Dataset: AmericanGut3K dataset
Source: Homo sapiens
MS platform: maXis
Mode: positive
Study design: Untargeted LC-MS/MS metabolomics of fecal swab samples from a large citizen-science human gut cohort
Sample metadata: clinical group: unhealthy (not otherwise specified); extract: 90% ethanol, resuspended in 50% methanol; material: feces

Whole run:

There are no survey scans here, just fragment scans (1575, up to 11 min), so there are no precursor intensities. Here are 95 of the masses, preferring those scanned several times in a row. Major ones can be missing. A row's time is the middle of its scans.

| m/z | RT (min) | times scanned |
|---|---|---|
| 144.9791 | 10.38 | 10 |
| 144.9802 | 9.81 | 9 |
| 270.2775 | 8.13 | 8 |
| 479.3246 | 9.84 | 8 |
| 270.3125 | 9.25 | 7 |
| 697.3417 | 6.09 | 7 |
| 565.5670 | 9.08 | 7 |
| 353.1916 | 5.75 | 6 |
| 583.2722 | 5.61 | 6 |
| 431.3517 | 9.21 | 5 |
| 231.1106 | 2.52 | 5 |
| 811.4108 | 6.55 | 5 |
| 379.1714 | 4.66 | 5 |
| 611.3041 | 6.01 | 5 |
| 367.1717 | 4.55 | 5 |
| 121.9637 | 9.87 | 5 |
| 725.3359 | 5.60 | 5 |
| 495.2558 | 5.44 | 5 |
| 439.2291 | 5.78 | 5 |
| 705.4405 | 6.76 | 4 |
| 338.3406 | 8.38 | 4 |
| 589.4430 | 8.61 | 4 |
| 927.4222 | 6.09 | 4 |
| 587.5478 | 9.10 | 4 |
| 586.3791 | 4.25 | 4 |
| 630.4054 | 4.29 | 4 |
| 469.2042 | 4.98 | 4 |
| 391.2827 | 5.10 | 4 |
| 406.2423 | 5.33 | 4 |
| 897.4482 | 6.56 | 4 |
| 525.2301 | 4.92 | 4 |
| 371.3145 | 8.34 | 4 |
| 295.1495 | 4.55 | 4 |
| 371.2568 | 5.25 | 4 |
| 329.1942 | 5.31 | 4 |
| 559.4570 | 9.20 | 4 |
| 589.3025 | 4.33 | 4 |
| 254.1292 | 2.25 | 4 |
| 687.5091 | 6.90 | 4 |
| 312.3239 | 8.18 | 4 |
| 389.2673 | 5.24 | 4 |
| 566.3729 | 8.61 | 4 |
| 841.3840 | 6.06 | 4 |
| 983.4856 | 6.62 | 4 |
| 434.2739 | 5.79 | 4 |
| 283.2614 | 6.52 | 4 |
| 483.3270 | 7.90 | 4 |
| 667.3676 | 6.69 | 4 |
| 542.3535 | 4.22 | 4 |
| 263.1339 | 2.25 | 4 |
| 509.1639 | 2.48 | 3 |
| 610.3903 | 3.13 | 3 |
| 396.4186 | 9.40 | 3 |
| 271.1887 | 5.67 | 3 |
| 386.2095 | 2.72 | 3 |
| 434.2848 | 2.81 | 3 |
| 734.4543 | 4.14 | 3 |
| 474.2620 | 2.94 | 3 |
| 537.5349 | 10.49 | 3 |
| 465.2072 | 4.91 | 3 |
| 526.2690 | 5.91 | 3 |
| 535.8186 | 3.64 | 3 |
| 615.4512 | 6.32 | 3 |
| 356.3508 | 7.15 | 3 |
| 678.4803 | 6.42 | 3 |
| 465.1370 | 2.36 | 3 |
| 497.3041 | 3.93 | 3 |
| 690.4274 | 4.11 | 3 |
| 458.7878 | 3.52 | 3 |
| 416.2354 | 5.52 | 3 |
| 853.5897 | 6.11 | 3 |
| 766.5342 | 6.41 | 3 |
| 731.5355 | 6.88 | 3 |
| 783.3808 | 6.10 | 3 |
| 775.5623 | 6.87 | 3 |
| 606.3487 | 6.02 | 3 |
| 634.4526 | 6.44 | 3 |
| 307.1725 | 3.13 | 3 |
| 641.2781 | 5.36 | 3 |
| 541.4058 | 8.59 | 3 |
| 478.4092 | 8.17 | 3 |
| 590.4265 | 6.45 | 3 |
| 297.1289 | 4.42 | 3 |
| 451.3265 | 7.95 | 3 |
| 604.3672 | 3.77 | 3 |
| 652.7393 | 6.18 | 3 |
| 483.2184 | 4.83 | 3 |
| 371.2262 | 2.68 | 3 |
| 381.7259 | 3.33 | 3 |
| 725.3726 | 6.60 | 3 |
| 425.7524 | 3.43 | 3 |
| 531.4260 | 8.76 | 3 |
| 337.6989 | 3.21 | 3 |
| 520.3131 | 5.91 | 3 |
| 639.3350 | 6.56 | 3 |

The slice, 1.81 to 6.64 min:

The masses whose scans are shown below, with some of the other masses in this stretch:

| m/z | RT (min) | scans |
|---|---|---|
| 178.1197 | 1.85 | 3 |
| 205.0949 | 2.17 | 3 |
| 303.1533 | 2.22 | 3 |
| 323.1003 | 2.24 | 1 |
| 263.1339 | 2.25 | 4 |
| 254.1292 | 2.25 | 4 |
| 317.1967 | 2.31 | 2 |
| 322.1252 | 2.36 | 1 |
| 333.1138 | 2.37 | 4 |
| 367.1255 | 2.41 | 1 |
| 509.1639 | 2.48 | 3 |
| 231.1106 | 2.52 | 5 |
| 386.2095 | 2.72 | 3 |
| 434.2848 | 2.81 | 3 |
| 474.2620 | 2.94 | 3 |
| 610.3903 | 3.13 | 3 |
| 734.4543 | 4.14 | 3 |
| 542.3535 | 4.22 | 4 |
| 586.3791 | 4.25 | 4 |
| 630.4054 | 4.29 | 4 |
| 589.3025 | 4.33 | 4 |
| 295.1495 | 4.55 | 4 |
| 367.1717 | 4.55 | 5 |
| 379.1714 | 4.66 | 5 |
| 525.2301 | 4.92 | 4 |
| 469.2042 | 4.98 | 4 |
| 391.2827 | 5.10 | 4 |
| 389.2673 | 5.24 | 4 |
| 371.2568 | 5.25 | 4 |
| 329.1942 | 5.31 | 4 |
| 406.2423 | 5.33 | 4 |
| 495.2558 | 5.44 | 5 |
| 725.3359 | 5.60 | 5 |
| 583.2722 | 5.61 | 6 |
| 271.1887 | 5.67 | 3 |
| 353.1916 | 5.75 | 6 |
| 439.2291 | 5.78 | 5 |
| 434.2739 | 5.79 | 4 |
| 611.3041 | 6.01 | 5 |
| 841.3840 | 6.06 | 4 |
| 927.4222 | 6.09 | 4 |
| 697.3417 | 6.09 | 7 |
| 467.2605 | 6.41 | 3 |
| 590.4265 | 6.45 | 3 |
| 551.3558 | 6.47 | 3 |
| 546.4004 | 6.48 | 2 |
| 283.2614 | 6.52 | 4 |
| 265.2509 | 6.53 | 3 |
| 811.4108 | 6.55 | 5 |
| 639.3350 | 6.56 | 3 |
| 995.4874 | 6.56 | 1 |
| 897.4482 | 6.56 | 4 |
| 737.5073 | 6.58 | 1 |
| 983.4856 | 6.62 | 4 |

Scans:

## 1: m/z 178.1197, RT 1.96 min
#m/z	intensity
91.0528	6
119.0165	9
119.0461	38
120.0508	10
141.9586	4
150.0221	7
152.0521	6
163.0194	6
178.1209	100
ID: Tentative composition C9H17NNaO+. This scan alone may not settle the call.

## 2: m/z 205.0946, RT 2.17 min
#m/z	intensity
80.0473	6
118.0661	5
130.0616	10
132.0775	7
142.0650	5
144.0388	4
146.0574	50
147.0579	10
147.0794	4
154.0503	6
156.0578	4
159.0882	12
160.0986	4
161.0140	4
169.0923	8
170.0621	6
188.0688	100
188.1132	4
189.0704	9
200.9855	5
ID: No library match. Formula: undetermined. Precursor loses NH3 to 188.0688, CH2O2 to 159.0882.

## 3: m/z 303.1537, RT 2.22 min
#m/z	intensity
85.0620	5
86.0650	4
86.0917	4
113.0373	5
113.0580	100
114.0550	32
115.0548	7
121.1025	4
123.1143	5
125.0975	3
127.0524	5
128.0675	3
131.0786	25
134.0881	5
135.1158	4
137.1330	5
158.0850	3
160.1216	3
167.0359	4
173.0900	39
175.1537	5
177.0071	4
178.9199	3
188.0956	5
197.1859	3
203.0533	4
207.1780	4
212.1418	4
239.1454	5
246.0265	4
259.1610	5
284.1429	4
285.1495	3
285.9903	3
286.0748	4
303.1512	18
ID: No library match. Formula: undetermined. Fragments with one fitting formula: 115.0548 C9H7+, 114.0550 C5H8NO2+.

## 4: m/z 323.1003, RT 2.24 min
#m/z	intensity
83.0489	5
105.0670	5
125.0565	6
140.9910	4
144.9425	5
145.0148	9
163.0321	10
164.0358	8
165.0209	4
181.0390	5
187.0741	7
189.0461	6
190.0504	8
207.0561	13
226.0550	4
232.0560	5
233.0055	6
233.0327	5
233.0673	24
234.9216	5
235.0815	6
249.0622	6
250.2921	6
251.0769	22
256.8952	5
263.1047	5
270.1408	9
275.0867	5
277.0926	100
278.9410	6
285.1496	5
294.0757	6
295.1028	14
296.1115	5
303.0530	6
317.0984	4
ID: Tentative composition C18H15N2O4+. This scan alone may not settle the call.

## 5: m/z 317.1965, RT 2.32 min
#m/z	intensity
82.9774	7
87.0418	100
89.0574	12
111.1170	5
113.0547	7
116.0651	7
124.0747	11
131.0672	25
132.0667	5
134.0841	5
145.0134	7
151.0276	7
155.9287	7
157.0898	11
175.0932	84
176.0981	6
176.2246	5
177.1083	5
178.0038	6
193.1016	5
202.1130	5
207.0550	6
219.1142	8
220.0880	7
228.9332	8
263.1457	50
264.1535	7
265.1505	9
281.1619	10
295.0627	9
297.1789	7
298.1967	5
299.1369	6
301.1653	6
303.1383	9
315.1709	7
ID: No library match. Formula: undetermined. Fragments with one fitting formula: 145.0134 C5H5O5+, 111.1170 C8H15+.

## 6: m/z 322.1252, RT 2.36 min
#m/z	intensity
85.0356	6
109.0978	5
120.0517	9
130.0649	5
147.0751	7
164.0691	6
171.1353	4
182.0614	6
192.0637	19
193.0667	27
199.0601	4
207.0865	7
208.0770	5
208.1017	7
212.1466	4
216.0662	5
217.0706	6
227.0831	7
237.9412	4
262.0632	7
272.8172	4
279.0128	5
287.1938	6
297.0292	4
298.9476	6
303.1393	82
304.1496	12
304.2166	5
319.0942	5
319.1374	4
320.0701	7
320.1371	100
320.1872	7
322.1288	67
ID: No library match. Formula: undetermined. Fragments with one fitting formula: 147.0751 C5H11N2O3+, 130.0649 C9H8N+.

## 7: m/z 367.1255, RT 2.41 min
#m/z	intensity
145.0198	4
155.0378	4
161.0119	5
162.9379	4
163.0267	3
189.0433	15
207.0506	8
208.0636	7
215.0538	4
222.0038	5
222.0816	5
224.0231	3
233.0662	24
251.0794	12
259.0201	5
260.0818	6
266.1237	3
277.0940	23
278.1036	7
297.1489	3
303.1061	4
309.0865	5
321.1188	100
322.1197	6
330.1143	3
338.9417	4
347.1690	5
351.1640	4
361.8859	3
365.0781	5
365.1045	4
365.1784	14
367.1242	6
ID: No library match. Candidate ion formulas, none certain: C18H18F3N2O3+ 0.41. Precursor loses CH2O2 to 321.1188.

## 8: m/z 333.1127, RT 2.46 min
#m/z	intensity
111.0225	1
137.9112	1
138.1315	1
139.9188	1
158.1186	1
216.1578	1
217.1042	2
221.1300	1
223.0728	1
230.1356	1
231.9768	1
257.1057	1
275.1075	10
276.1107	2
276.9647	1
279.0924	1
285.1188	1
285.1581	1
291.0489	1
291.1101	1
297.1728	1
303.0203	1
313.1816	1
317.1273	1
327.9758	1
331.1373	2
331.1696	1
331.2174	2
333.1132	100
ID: Tentative composition C21H17O4+.

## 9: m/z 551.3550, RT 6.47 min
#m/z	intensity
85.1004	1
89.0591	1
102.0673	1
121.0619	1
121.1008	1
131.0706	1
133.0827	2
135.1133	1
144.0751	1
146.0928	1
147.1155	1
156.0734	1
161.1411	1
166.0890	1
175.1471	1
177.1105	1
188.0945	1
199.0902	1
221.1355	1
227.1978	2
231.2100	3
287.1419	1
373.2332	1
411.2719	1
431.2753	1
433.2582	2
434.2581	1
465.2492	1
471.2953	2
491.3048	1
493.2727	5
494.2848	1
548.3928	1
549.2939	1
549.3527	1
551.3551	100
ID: Tentative composition C29H52NaO8+. Another ion of the same compound would help confirm this.

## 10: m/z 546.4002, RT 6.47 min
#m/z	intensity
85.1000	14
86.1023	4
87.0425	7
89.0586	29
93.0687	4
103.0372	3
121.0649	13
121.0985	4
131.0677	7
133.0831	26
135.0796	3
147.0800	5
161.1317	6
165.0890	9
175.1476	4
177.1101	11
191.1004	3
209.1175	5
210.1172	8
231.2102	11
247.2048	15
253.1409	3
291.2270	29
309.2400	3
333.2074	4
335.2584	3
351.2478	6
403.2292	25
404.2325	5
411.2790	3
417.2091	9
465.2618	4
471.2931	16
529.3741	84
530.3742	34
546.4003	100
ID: Ion C29H56NO8+, likely [M+NH4]+ of C29H52O8; structure open.
Chance of each structure for C29H52O8 [M+NH4]+:
- CCCCCCC(C)(C)c1ccc(OCCOCCOCCOCCOCCOCCOCCO)cc1, p=0.21
- CCCCCCCCCc1ccc(OCCOCCOCCOCCOCCOCCOCCO)cc1, p=0.12
- other, p=0.67
Assigned peaks:
- 546.4003: C29H56NO8+ precursor
- 529.3741: C29H53O8+ (NH3 lost)
- 403.2292: C20H35O8+
- 309.2400: C19H33O3+
- 247.2048: C17H27O+
- 231.2102: C17H27+
- 209.1175: C12H17O3+
- 175.1476: C13H19+
- 161.1317: C12H17+
- 147.0800: C10H11O+
- 135.0796: C9H11O+
- 121.0649: C8H9O+
- 93.0687: C7H9+
- 85.1000: C6H13+

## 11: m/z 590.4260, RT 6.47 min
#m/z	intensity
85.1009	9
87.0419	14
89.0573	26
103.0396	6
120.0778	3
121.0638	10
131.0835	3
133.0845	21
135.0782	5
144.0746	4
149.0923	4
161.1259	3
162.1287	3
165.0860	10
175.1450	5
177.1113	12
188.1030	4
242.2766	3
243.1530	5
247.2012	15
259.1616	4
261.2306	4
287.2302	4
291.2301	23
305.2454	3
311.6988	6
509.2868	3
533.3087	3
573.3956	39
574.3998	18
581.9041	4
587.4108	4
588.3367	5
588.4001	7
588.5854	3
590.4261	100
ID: Ion formula C31H60NO9+; adduct and structure open. This scan alone may not settle the call.

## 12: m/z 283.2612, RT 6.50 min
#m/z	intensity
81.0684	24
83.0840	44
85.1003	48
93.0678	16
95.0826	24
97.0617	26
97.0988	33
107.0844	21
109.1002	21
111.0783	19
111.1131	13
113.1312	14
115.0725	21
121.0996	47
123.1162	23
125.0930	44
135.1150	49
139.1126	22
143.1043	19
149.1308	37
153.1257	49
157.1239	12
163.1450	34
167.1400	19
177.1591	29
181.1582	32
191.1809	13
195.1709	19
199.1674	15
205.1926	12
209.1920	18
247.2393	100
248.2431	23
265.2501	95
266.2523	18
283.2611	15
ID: Ion formula C18H35O2+; adduct and structure open. This scan alone may not settle the call. Some main peaks are unassigned, so the spectrum may be mixed.

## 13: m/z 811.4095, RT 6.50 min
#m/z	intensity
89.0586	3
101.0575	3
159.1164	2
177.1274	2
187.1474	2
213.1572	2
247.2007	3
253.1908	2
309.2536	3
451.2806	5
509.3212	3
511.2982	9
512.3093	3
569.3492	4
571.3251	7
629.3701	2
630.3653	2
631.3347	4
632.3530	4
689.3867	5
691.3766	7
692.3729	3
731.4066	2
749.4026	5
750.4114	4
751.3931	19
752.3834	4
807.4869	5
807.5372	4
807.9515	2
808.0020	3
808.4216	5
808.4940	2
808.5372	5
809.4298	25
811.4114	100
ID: Tentative composition C39H64NaO16+. This scan alone may not settle the call.

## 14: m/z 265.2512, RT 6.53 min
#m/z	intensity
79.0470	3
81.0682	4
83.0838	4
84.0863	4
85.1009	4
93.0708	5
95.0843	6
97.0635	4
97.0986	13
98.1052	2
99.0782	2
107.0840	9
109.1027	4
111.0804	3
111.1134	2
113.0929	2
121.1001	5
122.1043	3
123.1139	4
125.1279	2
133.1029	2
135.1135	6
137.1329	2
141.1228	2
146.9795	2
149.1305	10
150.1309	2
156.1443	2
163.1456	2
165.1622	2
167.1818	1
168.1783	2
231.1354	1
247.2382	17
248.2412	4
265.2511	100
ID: Ion formula C18H33O+; adduct and structure open. This scan alone may not settle the call.

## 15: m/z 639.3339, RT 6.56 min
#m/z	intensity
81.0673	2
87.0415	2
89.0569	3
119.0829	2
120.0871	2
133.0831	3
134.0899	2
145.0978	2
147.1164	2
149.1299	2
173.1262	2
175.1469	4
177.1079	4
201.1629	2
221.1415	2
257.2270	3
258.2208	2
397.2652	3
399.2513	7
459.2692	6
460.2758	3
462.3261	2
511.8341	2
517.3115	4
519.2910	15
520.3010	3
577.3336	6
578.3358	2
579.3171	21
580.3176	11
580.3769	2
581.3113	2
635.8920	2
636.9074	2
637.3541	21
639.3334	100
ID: Tentative composition C31H52NaO12+. This scan alone may not settle the call.
Assigned peaks:
- 639.3334: C31H52NaO12+ precursor
- 580.3176: C29H49NaO10+•
- 579.3171: C31H47O10+
- 577.3336: C30H50NaO9+ (CH2O3 lost)
- 460.2758: C25H41NaO6+•
- 459.2692: C25H40NaO6+
- 399.2513: C23H36NaO4+
- 257.2270: C19H29+
- 201.1629: C15H21+
- 175.1469: C13H19+
- 147.1164: C11H15+

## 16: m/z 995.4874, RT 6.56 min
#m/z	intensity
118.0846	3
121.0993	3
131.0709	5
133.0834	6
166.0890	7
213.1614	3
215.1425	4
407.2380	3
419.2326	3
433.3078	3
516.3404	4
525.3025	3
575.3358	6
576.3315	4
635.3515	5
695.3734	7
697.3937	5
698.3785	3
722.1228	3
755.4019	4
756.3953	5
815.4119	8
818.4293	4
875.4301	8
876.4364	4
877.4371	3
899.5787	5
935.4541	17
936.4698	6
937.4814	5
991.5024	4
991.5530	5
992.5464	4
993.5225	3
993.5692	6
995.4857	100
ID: Tentative composition C48H76NaO20+. This scan alone may not settle the call.
Assigned peaks:
- 995.4857: C48H76NaO20+ precursor
- 937.4814: C48H73O18+
- 935.4541: C46H72NaO18+ (C2H4O2 lost)
- 875.4301: C42H67O19+
- 815.4119: C42H64NaO14+
- 695.3734: C38H56NaO10+
- 635.3515: C36H52NaO8+
- 215.1425: C15H19O+
- 131.0709: C6H11O3+

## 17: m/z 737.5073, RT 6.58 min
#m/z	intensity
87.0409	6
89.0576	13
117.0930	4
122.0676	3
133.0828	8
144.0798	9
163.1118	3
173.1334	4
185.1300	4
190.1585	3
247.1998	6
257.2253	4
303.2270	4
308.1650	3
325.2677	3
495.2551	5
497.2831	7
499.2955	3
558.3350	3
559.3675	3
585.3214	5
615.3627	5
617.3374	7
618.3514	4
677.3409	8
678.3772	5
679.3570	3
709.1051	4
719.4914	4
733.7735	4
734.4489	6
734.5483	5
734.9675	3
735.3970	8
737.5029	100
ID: Tentative composition C36H74NaO13+. Another ion of the same compound would help confirm this.

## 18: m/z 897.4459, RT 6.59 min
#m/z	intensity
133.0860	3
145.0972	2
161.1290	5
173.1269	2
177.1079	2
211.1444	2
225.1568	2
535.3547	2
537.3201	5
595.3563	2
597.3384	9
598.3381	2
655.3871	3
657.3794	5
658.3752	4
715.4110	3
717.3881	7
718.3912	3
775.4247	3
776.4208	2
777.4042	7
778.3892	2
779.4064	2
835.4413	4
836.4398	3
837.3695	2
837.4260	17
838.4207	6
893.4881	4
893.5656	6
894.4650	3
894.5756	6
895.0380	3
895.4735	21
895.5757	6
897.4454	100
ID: Tentative composition C43H70NaO18+. This scan alone may not settle the call.
Assigned peaks:
- 897.4454: C43H70NaO18+ precursor
- 835.4413: C42H68NaO15+ (CH2O3 lost)
- 597.3384: C33H50NaO8+
- 595.3563: C34H52NaO7+

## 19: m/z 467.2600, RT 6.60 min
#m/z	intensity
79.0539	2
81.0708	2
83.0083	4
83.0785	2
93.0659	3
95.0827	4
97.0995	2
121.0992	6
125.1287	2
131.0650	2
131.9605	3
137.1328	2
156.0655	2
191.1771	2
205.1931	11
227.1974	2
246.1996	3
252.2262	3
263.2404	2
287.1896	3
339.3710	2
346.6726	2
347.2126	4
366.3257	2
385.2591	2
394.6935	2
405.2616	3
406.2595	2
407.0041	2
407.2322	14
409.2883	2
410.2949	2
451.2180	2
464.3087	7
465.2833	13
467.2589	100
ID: Tentative composition C23H40NaO8+. This scan alone may not settle the call.

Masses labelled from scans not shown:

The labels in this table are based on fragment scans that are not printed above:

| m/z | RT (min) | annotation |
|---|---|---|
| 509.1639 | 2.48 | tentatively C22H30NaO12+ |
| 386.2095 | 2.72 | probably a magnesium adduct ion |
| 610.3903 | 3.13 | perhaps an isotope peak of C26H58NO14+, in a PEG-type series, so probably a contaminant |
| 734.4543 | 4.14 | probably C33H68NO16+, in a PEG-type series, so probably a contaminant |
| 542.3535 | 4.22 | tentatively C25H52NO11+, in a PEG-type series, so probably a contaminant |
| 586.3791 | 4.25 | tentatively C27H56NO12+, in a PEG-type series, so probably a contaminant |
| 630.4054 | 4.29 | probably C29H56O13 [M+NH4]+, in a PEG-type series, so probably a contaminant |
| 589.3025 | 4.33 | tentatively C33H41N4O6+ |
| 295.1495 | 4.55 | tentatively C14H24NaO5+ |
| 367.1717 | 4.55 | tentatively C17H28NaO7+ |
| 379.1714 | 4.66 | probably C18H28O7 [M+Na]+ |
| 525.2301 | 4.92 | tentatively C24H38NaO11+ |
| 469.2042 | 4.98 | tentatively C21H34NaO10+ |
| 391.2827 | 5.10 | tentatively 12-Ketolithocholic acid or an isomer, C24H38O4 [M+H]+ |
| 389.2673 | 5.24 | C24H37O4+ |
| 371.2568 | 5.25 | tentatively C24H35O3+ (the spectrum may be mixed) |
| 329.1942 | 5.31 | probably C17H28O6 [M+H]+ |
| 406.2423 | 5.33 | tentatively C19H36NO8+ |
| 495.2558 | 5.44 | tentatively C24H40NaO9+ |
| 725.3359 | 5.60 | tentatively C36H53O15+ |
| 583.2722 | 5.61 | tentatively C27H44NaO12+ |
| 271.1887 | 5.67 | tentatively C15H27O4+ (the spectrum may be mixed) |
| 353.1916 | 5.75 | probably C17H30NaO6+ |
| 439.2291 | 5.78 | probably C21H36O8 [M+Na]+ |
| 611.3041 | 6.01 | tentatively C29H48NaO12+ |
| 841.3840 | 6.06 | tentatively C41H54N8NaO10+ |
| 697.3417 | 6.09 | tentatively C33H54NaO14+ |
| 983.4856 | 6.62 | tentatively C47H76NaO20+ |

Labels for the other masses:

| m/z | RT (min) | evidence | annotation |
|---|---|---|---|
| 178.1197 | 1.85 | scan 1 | tentatively C9H17NNaO+ |
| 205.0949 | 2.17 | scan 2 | no label |
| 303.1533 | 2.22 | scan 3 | no label |
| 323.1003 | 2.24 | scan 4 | tentatively C18H15N2O4+ |
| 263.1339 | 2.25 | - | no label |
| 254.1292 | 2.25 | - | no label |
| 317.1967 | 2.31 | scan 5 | no label |
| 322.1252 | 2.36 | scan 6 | no label |
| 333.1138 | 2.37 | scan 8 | tentatively C21H17O4+ |
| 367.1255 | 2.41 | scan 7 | no label |
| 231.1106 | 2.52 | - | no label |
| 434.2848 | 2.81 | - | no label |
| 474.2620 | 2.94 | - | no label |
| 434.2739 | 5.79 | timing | probably [M+NH4]+ of the molecule that gives 439.2291 (C21H36O8) |
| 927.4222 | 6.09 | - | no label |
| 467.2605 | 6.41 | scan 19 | tentatively C23H40NaO8+ |
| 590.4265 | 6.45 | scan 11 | probably C31H60NO9+, in a PEG-type series, so probably a contaminant |
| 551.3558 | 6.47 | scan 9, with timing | probably [M+Na]+ of the molecule that gives 546.4004 (C29H52O8), in a PEG-type series, so probably a contaminant |
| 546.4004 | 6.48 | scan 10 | probably C29H52O8 [M+NH4]+, in a PEG-type series, so probably a contaminant |
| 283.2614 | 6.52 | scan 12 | probably C18H35O2+ (the spectrum may be mixed) |
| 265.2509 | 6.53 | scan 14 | probably C18H33O+ |
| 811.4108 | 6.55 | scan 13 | tentatively C39H64NaO16+ |
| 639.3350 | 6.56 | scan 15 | tentatively C31H52NaO12+ |
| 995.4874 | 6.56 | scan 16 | tentatively C48H76NaO20+ |
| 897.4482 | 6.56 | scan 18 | tentatively C43H70NaO18+ |
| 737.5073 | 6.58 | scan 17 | tentatively C36H74NaO13+ |

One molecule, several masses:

- At 5.78 min, 2 masses probably come from one molecule, C21H36O8: 439.2291 [M+Na]+ and 434.2739 [M+NH4]+.
- At 6.48 min, 2 masses probably come from one molecule, C29H52O8, in a PEG-type series, so probably a contaminant: 546.4004 [M+NH4]+ and 551.3558 [M+Na]+.